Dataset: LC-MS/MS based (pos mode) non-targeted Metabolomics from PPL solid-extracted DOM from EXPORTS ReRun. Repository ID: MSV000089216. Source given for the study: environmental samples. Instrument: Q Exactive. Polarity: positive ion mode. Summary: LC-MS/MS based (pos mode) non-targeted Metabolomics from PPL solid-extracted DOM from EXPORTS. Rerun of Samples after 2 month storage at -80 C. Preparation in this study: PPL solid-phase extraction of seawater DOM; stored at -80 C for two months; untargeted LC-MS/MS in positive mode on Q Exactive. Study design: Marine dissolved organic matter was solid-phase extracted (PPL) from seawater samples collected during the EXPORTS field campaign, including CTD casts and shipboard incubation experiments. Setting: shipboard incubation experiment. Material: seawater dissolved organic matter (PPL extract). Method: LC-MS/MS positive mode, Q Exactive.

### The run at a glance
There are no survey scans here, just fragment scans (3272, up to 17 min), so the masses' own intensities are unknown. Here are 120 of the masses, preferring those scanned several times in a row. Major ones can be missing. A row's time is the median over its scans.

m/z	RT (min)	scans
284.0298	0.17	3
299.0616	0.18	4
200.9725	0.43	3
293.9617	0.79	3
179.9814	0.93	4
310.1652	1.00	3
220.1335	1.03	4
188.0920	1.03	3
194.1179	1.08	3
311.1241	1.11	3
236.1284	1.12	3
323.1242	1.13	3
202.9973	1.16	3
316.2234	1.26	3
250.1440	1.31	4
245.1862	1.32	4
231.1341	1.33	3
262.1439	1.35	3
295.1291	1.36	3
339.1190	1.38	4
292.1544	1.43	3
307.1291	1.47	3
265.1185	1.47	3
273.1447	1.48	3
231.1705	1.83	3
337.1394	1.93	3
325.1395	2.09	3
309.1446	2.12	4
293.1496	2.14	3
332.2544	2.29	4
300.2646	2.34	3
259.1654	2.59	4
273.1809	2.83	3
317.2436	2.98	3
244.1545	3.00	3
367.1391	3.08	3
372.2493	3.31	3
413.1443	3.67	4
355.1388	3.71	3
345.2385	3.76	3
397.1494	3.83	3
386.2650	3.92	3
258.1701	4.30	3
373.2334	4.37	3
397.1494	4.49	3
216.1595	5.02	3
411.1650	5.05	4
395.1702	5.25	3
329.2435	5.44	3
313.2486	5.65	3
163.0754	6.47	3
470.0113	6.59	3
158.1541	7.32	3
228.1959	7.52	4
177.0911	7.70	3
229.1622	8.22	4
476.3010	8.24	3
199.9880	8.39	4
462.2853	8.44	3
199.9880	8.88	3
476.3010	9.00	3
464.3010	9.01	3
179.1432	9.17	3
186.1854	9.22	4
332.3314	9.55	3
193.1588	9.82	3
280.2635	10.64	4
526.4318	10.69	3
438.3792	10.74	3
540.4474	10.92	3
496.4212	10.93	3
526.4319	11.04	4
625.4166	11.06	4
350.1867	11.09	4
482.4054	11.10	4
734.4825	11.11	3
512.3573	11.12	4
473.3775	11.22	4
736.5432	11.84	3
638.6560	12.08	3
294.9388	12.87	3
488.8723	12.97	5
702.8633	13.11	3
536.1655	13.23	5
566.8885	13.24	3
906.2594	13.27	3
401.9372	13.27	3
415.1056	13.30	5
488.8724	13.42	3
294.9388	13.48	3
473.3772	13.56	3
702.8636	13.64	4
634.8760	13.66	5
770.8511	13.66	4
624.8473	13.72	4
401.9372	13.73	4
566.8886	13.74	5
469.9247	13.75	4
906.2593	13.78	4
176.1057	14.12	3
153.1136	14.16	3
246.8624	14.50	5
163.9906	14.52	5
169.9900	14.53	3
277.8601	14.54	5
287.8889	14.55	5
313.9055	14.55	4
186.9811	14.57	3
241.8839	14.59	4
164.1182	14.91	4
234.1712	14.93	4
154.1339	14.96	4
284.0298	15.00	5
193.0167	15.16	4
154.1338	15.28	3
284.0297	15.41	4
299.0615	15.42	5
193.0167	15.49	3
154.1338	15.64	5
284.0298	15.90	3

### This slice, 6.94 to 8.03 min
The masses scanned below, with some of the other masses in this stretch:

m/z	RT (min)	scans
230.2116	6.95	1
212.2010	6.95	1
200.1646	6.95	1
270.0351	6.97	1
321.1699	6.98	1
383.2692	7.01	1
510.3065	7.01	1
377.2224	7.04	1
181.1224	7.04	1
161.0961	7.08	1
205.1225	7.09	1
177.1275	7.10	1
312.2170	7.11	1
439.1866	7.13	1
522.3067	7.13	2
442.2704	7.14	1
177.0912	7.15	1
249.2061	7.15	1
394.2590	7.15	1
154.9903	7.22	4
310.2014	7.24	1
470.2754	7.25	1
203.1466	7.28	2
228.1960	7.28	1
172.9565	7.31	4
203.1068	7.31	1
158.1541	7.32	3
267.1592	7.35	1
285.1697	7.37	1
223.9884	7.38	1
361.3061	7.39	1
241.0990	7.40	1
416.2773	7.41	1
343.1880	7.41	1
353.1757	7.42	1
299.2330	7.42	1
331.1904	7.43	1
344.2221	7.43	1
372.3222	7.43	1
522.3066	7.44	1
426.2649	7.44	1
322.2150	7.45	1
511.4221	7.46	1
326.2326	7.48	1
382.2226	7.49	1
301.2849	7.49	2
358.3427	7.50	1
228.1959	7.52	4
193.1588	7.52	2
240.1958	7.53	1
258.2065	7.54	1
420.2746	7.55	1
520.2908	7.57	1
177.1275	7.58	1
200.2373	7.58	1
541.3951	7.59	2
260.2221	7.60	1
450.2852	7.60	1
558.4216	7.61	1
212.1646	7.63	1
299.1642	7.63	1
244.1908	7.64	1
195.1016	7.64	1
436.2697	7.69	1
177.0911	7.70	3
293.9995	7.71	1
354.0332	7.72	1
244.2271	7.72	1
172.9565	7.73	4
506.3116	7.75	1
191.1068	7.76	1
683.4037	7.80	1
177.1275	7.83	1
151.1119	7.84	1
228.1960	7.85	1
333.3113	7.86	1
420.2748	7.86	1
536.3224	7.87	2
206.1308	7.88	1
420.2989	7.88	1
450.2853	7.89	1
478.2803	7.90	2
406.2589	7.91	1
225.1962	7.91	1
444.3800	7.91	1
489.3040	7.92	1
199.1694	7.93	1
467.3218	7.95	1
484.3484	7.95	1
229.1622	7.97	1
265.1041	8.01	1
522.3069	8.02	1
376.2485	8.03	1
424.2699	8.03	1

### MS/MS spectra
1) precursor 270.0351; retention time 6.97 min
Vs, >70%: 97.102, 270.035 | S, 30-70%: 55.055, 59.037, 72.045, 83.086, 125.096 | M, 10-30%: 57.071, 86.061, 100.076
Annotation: Candidate ion formulas, none certain: C12H13ClNO2S+, score 0.72. The first would be C12H12ClNO2S as [M+H]+. Under C12H13ClNO2S+: assigned product ions: 100.076 C5H10NO+, 86.061 C4H8NO+, 83.086 C6H11+, 72.045 C3H6NO+, 57.071 C4H9+, 55.055 C4H7+.

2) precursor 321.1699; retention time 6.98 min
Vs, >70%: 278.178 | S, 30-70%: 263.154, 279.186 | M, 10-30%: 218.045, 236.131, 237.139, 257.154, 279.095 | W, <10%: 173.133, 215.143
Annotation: Likely formula C18H24O5 ([M+H]+, ion C18H25O5+). Some main peaks are unassigned, so the spectrum may be mixed.

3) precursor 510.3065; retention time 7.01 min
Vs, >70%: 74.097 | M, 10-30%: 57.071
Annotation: Candidate ion formulas, none certain: C27H44NO8+, score 0.44. Small ions: 74.097 C4H12N+.

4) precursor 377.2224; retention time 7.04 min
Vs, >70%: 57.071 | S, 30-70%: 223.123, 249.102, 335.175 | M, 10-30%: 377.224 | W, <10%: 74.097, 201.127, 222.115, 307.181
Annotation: Best ion formula, uncertain: C24H29N2O2+.
Fragment ions: 57.071: C4H9+ | 74.097: C4H12N+ | 223.123: C15H15N2+ | 249.102: C16H13N2O+ | 377.224: C24H29N2O2+ (precursor)

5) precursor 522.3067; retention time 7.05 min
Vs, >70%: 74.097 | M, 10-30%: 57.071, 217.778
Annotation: Best ion formula, uncertain: C28H44NO8+.
Fragment ions: 57.071: C4H9+ | 74.097: C4H12N+

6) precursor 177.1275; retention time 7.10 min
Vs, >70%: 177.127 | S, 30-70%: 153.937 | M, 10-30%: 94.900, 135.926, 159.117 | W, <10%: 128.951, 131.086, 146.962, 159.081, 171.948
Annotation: Likely formula C12H16O ([M+H]+, ion C12H17O+).

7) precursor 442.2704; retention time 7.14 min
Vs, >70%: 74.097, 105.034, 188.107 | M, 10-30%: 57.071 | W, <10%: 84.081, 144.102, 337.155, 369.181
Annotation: Candidate ion formulas, none certain: C25H36N3O4+, score 0.87. The first would be C25H35N3O4 as [M+H]+. Under C25H36N3O4+: assigned product ions: 369.181 C21H25N2O4+, 188.107 C12H14NO+, 144.102 C7H14NO2+, 105.034 C7H5O+, 84.081 C5H10N+, 74.097 C4H12N+, 57.071 C4H9+.

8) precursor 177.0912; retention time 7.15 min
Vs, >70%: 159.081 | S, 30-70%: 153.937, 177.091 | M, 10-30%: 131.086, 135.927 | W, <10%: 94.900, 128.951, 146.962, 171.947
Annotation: Likely formula C11H12O2 ([M+H]+, ion C11H13O2+).
Fragment ions: 131.086: C10H11+ (CH2O2 lost) | 159.081: C11H11O+ (H2O lost) | 177.091: C11H13O2+ (precursor)

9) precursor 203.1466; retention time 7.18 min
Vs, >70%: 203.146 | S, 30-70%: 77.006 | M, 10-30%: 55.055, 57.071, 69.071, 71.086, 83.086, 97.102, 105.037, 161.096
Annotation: Best ion formula, uncertain: C11H23OS+.
Fragment ions: 55.055: C4H7+ | 57.071: C4H9+ | 69.071: C5H9+ | 71.086: C5H11+ | 77.006: C2H5OS+ | 83.086: C6H11+ | 97.102: C7H13+ | 105.037: C4H9OS+ (C7H14 lost) | 203.146: C11H23OS+ (precursor)
Chance of each structure for C11H22OS [M+H]+: CCCCCCCCCCC=S=O (in silico), p=0.17 | something else, p=0.83

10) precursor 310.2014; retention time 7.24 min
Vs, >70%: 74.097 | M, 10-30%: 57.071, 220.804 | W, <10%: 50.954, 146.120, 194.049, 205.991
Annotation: Ion formula C17H28NO4+; adduct and structure open.
Fragment ions: 57.071: C4H9+ | 74.097: C4H12N+

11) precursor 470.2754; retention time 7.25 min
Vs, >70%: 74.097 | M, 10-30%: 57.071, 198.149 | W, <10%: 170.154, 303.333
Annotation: Candidate ion formulas, none certain: C24H40NO8+, score 0.70. Under C24H40NO8+: peaks explained: 198.149 C11H20NO2+, 170.154 C10H20NO+, 57.071 C4H9+.

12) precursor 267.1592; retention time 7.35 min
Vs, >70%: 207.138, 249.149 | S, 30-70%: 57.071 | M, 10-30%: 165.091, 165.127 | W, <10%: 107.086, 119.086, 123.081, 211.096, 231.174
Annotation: Likely formula C15H22O4 ([M+H]+, ion C15H23O4+).
Fragment ions: 57.071: C4H9+ | 107.086: C8H11+ | 119.086: C9H11+ | 123.081: C8H11O+ | 165.091: C10H13O2+ | 165.127: C11H17O+ | 207.138: C13H19O2+ (C2H4O2 lost) | 211.096: C11H15O4+ (C4H8 lost) | 249.149: C15H21O3+ (H2O lost)

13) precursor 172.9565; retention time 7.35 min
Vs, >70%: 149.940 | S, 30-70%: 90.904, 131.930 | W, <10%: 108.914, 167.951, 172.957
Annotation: Reads as inorganic or metal-containing ion.

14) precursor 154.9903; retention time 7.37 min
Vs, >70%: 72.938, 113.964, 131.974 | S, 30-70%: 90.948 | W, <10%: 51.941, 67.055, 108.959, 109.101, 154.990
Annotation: Reads as inorganic or metal-containing ion.

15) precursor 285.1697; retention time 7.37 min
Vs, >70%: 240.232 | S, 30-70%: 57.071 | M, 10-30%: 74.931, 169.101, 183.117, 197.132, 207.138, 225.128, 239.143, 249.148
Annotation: Ion formula C15H25O5+; adduct and structure open. Another ion of the same compound would help confirm this.

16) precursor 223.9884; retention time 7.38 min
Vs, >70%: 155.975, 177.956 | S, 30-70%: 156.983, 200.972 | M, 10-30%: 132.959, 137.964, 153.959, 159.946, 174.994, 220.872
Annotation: Reads as inorganic or metal-containing ion.

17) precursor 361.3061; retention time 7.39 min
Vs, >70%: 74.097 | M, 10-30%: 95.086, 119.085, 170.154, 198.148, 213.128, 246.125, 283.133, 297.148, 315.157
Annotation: Candidate ion formulas, none certain: C19H41N2O4+, score 0.10. Small ions: 170.154 C10H20NO+, 95.086 C7H11+, 74.097 C4H12N+.

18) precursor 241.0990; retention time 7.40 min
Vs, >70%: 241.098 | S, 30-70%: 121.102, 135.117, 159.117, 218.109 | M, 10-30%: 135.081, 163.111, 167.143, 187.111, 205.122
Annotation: Losses from the precursor: HCl to 205.122. Small ions: 159.117 C12H15+, 135.081 C9H11O+, 121.102 C9H13+.

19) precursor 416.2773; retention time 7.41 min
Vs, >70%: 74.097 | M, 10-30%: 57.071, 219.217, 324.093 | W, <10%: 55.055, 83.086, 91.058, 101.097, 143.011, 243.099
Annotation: Ion formula C18H43NO7P+; adduct and structure open. Likely class: Organic phosphoric acids and derivatives.
Fragment ions: 55.055: C4H7+ | 57.071: C4H9+ | 83.086: C6H11+ | 101.097: C6H13O+ | 143.011: C2H8O5P+ | 243.099: C8H20O6P+

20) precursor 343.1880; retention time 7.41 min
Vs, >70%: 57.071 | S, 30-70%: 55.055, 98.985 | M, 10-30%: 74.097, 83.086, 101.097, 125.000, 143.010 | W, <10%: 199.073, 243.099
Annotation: Likely formula C14H31O7P ([M+H]+, ion C14H32O7P+).
Fragment ions: 55.055: C4H7+ | 57.071: C4H9+ | 83.086: C6H11+ | 98.985: H4O4P+ | 101.097: C6H13O+ | 125.000: C2H6O4P+ | 143.010: C2H8O5P+ | 199.073: C6H16O5P+ | 243.099: C8H20O6P+
Chance of each structure for C14H31O7P [M+H]+: bis(2-butoxyethyl) 2-hydroxyethyl phosphate, CCCCOCCOP(=O)(OCCO)OCCOCCCC, p=0.24 | CCCCOCCOCCOP(=O)(O)OCCOCCCC (in silico), p=0.05 | something else, p=0.71

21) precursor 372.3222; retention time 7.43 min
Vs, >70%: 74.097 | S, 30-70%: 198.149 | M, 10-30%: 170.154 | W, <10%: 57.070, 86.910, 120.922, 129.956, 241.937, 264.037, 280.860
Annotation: Small ions: 74.097 C4H12N+, 57.070 C4H9+.

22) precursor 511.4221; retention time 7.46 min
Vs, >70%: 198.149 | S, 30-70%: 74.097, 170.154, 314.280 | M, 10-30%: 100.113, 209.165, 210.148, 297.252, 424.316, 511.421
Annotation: Likely formula C28H54N4O4 ([M+H]+, ion C28H55N4O4+).
Fragment ions: 74.097: C4H12N+ | 100.113: C6H14N+ | 170.154: C10H20NO+ | 198.149: C11H20NO2+ | 209.165: C12H21N2O+ | 210.148: C10H18N4O+• | 511.421: C28H55N4O4+ (precursor)
Chance of each structure for C28H54N4O4 [M+H]+: CCCCCNC(=O)CCCCC(=O)NCCCCCCNC(=O)CCCCC(=O)NCCCCC (in silico), p=0.17 | something else, p=0.83

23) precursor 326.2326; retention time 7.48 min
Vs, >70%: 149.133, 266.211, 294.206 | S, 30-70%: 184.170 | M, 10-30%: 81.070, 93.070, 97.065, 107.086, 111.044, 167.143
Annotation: Ion formula C18H32NO4+; adduct and structure open.
Fragment ions: 81.070: C6H9+ | 93.070: C7H9+ | 97.065: C6H9O+ | 107.086: C8H11+ | 111.044: C6H7O2+ | 149.133: C11H17+ | 167.143: C11H19O+ | 184.170: C11H22NO+ | 266.211: C16H28NO2+ (C2H4O2 lost) | 294.206: C17H28NO3+ (CH4O lost)

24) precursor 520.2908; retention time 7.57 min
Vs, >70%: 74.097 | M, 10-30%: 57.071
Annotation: Candidate ion formulas, none certain: C28H42NO8+, score 0.52. Small ions: 74.097 C4H12N+.

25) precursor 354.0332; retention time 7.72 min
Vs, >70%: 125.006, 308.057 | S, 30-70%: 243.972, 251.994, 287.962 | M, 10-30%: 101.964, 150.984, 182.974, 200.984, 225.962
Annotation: Reads as inorganic or metal-containing ion.

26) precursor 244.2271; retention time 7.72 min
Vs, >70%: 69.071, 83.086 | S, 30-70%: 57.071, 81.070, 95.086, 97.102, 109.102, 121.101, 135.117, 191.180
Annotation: Ion formula C14H30NO2+; adduct and structure open.
Fragment ions: 57.071: C4H9+ | 69.071: C5H9+ | 81.070: C6H9+ | 83.086: C6H11+ | 95.086: C7H11+ | 97.102: C7H13+ | 109.102: C8H13+ | 121.101: C9H13+ | 191.180: C14H23+ (2 H2O + NH3 lost)

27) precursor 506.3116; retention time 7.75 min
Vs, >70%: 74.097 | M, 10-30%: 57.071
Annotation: Best ion formula, uncertain: C28H44NO7+. This scan alone may not settle the call.
Fragment ions: 57.071: C4H9+ | 74.097: C4H12N+

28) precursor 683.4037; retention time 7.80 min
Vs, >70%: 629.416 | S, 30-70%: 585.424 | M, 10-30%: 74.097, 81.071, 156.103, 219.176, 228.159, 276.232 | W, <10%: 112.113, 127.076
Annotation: Small ions: 156.103 C8H14NO2+, 127.076 C7H11O2+, 112.113 C7H14N+, 74.097 C4H12N+.

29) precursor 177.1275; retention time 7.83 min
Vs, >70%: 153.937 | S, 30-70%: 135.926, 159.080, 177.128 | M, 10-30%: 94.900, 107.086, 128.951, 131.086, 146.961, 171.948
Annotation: Likely formula C12H16O ([M+H]+, ion C12H17O+). Some main peaks are unassigned, so the spectrum may be mixed.

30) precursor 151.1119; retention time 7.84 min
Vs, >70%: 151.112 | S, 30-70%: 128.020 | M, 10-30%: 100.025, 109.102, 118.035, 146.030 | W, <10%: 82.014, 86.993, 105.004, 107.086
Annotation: Ion formula C10H15O+; adduct and structure open.

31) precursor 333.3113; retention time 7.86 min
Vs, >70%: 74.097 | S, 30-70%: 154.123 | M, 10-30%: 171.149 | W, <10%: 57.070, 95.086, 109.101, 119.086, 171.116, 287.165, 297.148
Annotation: Candidate ion formulas, none certain: C18H41N2O3+, score 0.47. Small ions: 119.086 C9H11+, 109.101 C8H13+, 95.086 C7H11+, 74.097 C4H12N+, 57.070 C4H9+.

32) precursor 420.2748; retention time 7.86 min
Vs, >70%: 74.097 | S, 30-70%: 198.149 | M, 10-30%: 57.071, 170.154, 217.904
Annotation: Best ion formula, uncertain: C24H38NO5+. Another ion of the same compound would help confirm this.
Fragment ions: 57.071: C4H9+ | 74.097: C4H12N+ | 170.154: C10H20NO+ | 198.149: C11H20NO2+

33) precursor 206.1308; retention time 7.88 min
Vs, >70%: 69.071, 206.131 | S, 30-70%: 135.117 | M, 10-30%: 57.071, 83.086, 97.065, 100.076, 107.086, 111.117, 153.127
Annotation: Small ions: 153.127 C10H17O+, 135.117 C10H15+, 111.117 C8H15+, 107.086 C8H11+, 100.076 C5H10NO+, 97.065 C6H9O+, 83.086 C6H11+, 69.071 C5H9+.

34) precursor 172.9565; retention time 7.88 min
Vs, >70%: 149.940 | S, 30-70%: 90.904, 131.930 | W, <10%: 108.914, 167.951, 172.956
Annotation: Reads as inorganic or metal-containing ion.

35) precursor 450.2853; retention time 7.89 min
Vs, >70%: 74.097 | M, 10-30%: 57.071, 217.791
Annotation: Candidate ion formulas, none certain: C25H40NO6+, score 0.31. Small ions: 74.097 C4H12N+.

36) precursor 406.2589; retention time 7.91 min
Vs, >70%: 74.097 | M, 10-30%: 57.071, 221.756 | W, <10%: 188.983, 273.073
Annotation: Best ion formula, uncertain: C23H36NO5+.
Fragment ions: 57.071: C4H9+ | 74.097: C4H12N+

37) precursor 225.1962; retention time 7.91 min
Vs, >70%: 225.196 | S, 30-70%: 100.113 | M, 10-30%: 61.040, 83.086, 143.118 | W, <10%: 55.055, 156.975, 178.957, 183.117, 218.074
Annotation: [M+H]+ of C13H24N2O, probably Dicyclohexylurea, O=C(NC1CCCCC1)NC1CCCCC1.
Fragment ions: 55.055: C4H7+ | 83.086: C6H11+ | 100.113: C6H14N+ | 143.118: C7H15N2O+ (C6H10 lost) | 225.196: C13H25N2O+ (precursor)
Chance of each structure for C13H24N2O [M+H]+: Dicyclohexylurea, O=C(NC1CCCCC1)NC1CCCCC1, p=0.81 | something else, p=0.19

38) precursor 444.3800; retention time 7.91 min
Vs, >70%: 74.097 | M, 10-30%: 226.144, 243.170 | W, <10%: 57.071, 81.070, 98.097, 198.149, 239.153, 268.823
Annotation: Candidate ion formulas, none certain: C24H50N3O4+, score 0.68. The first would be C24H49N3O4 as [M+H]+. Under C24H50N3O4+: fragments: 226.144 C12H20NO3+, 198.149 C11H20NO2+, 98.097 C6H12N+, 74.097 C4H12N+, 57.071 C4H9+.

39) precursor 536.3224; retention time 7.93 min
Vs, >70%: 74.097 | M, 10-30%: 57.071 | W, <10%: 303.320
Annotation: Candidate ion formulas, none certain: C29H46NO8+, score 0.34. Small ions: 74.097 C4H12N+.

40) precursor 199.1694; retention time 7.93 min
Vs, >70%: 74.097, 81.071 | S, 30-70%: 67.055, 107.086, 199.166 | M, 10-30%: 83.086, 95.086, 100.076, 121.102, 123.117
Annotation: Small ions: 123.117 C9H15+, 95.086 C7H11+, 83.086 C6H11+, 81.071 C6H9+.

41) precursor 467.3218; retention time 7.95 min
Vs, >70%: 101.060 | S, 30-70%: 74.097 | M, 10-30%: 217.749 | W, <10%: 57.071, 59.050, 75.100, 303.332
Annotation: Small ions: 101.060 C5H9O2+, 74.097 C4H12N+.

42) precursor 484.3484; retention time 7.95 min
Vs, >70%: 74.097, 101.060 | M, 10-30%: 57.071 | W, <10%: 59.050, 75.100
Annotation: Candidate ion formulas, none certain: C23H50NO9+, score 0.63. Under C23H50NO9+: fragments: 101.060 C5H9O2+, 59.050 C3H7O+, 57.071 C4H9+.

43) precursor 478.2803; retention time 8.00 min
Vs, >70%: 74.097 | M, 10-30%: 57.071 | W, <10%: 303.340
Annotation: Candidate ion formulas, none certain: C26H40NO7+, score 0.34. Small ions: 74.097 C4H12N+.

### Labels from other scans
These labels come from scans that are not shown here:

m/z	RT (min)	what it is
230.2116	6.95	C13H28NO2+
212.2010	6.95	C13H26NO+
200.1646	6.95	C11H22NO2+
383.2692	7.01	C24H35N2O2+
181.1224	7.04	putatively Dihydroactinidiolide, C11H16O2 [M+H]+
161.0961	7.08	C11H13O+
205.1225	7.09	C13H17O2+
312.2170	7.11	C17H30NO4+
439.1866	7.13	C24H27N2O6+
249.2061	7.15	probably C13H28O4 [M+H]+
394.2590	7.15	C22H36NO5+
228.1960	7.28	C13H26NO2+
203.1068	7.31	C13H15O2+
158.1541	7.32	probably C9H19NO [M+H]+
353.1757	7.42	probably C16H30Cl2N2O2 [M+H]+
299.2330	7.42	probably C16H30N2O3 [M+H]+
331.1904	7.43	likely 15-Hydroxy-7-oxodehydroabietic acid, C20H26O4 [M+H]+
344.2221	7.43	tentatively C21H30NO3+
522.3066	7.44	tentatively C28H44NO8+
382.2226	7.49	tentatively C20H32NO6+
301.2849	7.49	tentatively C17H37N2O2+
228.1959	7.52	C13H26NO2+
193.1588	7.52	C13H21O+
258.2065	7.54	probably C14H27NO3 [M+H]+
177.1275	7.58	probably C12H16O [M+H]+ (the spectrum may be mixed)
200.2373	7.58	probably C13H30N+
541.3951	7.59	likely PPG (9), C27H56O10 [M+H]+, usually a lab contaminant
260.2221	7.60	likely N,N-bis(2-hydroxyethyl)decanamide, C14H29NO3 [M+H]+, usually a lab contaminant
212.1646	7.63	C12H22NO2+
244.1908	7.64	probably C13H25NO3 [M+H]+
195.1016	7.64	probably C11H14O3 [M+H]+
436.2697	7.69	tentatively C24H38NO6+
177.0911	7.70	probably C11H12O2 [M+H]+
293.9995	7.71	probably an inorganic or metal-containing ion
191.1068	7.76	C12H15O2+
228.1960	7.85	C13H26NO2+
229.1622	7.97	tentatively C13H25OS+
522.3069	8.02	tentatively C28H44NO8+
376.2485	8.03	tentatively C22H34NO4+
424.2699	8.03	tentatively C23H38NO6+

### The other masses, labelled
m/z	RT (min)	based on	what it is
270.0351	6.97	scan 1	unknown
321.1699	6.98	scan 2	probably C18H24O5 [M+H]+ (the spectrum may be mixed)
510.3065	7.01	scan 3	unknown
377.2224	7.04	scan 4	tentatively C24H29N2O2+
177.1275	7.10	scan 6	probably C12H16O [M+H]+
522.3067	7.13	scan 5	tentatively C28H44NO8+
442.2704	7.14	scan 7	unknown
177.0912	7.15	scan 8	probably C11H12O2 [M+H]+
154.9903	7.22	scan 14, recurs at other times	probably an inorganic or metal-containing ion (perhaps background, or a peak's tail)
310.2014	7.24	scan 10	C17H28NO4+
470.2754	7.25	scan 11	unknown
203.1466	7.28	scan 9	tentatively C11H23OS+
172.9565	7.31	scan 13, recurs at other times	probably an inorganic or metal-containing ion (perhaps background, or a peak's tail)
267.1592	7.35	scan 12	probably C15H22O4 [M+H]+
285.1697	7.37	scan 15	probably C15H25O5+
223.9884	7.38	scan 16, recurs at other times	probably an inorganic or metal-containing ion (perhaps background, or a peak's tail)
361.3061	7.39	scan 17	unknown
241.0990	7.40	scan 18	unknown
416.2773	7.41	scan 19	C18H43NO7P+
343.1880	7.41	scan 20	probably C14H31O7P [M+H]+
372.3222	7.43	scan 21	unknown
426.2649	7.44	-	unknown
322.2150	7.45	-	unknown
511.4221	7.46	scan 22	probably C28H54N4O4 [M+H]+
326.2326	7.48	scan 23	C18H32NO4+
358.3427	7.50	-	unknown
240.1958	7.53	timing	probably [M+H-H2O]+ of the molecule that gives 258.2065 (C14H27NO3)
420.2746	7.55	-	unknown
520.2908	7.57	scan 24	unknown
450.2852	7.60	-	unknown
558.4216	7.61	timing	probably [M+NH4]+ of the molecule that gives 541.3951 (likely PPG (9)), usually a lab contaminant
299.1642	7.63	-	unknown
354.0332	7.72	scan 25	probably an inorganic or metal-containing ion
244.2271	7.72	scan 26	C14H30NO2+
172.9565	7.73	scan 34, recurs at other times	probably an inorganic or metal-containing ion (perhaps background, or a peak's tail)
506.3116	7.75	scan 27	tentatively C28H44NO7+
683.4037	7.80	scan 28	unknown
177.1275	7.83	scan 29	probably C12H16O [M+H]+ (the spectrum may be mixed)
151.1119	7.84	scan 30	probably C10H15O+
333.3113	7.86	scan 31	unknown
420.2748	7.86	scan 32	tentatively C24H38NO5+
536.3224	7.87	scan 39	unknown
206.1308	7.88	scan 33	unknown
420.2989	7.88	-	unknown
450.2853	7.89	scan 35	unknown
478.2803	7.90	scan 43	unknown
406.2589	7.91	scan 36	tentatively C23H36NO5+
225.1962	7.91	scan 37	likely Dicyclohexylurea, C13H24N2O [M+H]+, usually a lab contaminant
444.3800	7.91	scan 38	unknown
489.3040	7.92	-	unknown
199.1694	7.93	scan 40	unknown
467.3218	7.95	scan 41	unknown
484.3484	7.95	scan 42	unknown
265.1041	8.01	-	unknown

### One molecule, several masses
- At 7.54 min, 2 masses probably come from one molecule, C14H27NO3: 258.2065 [M+H]+ and 240.1958 [M+H-H2O]+.
- At 7.59 min, 2 masses probably come from one molecule, likely PPG (9) (C27H56O10), usually a lab contaminant: 541.3951 [M+H]+ and 558.4216 [M+NH4]+.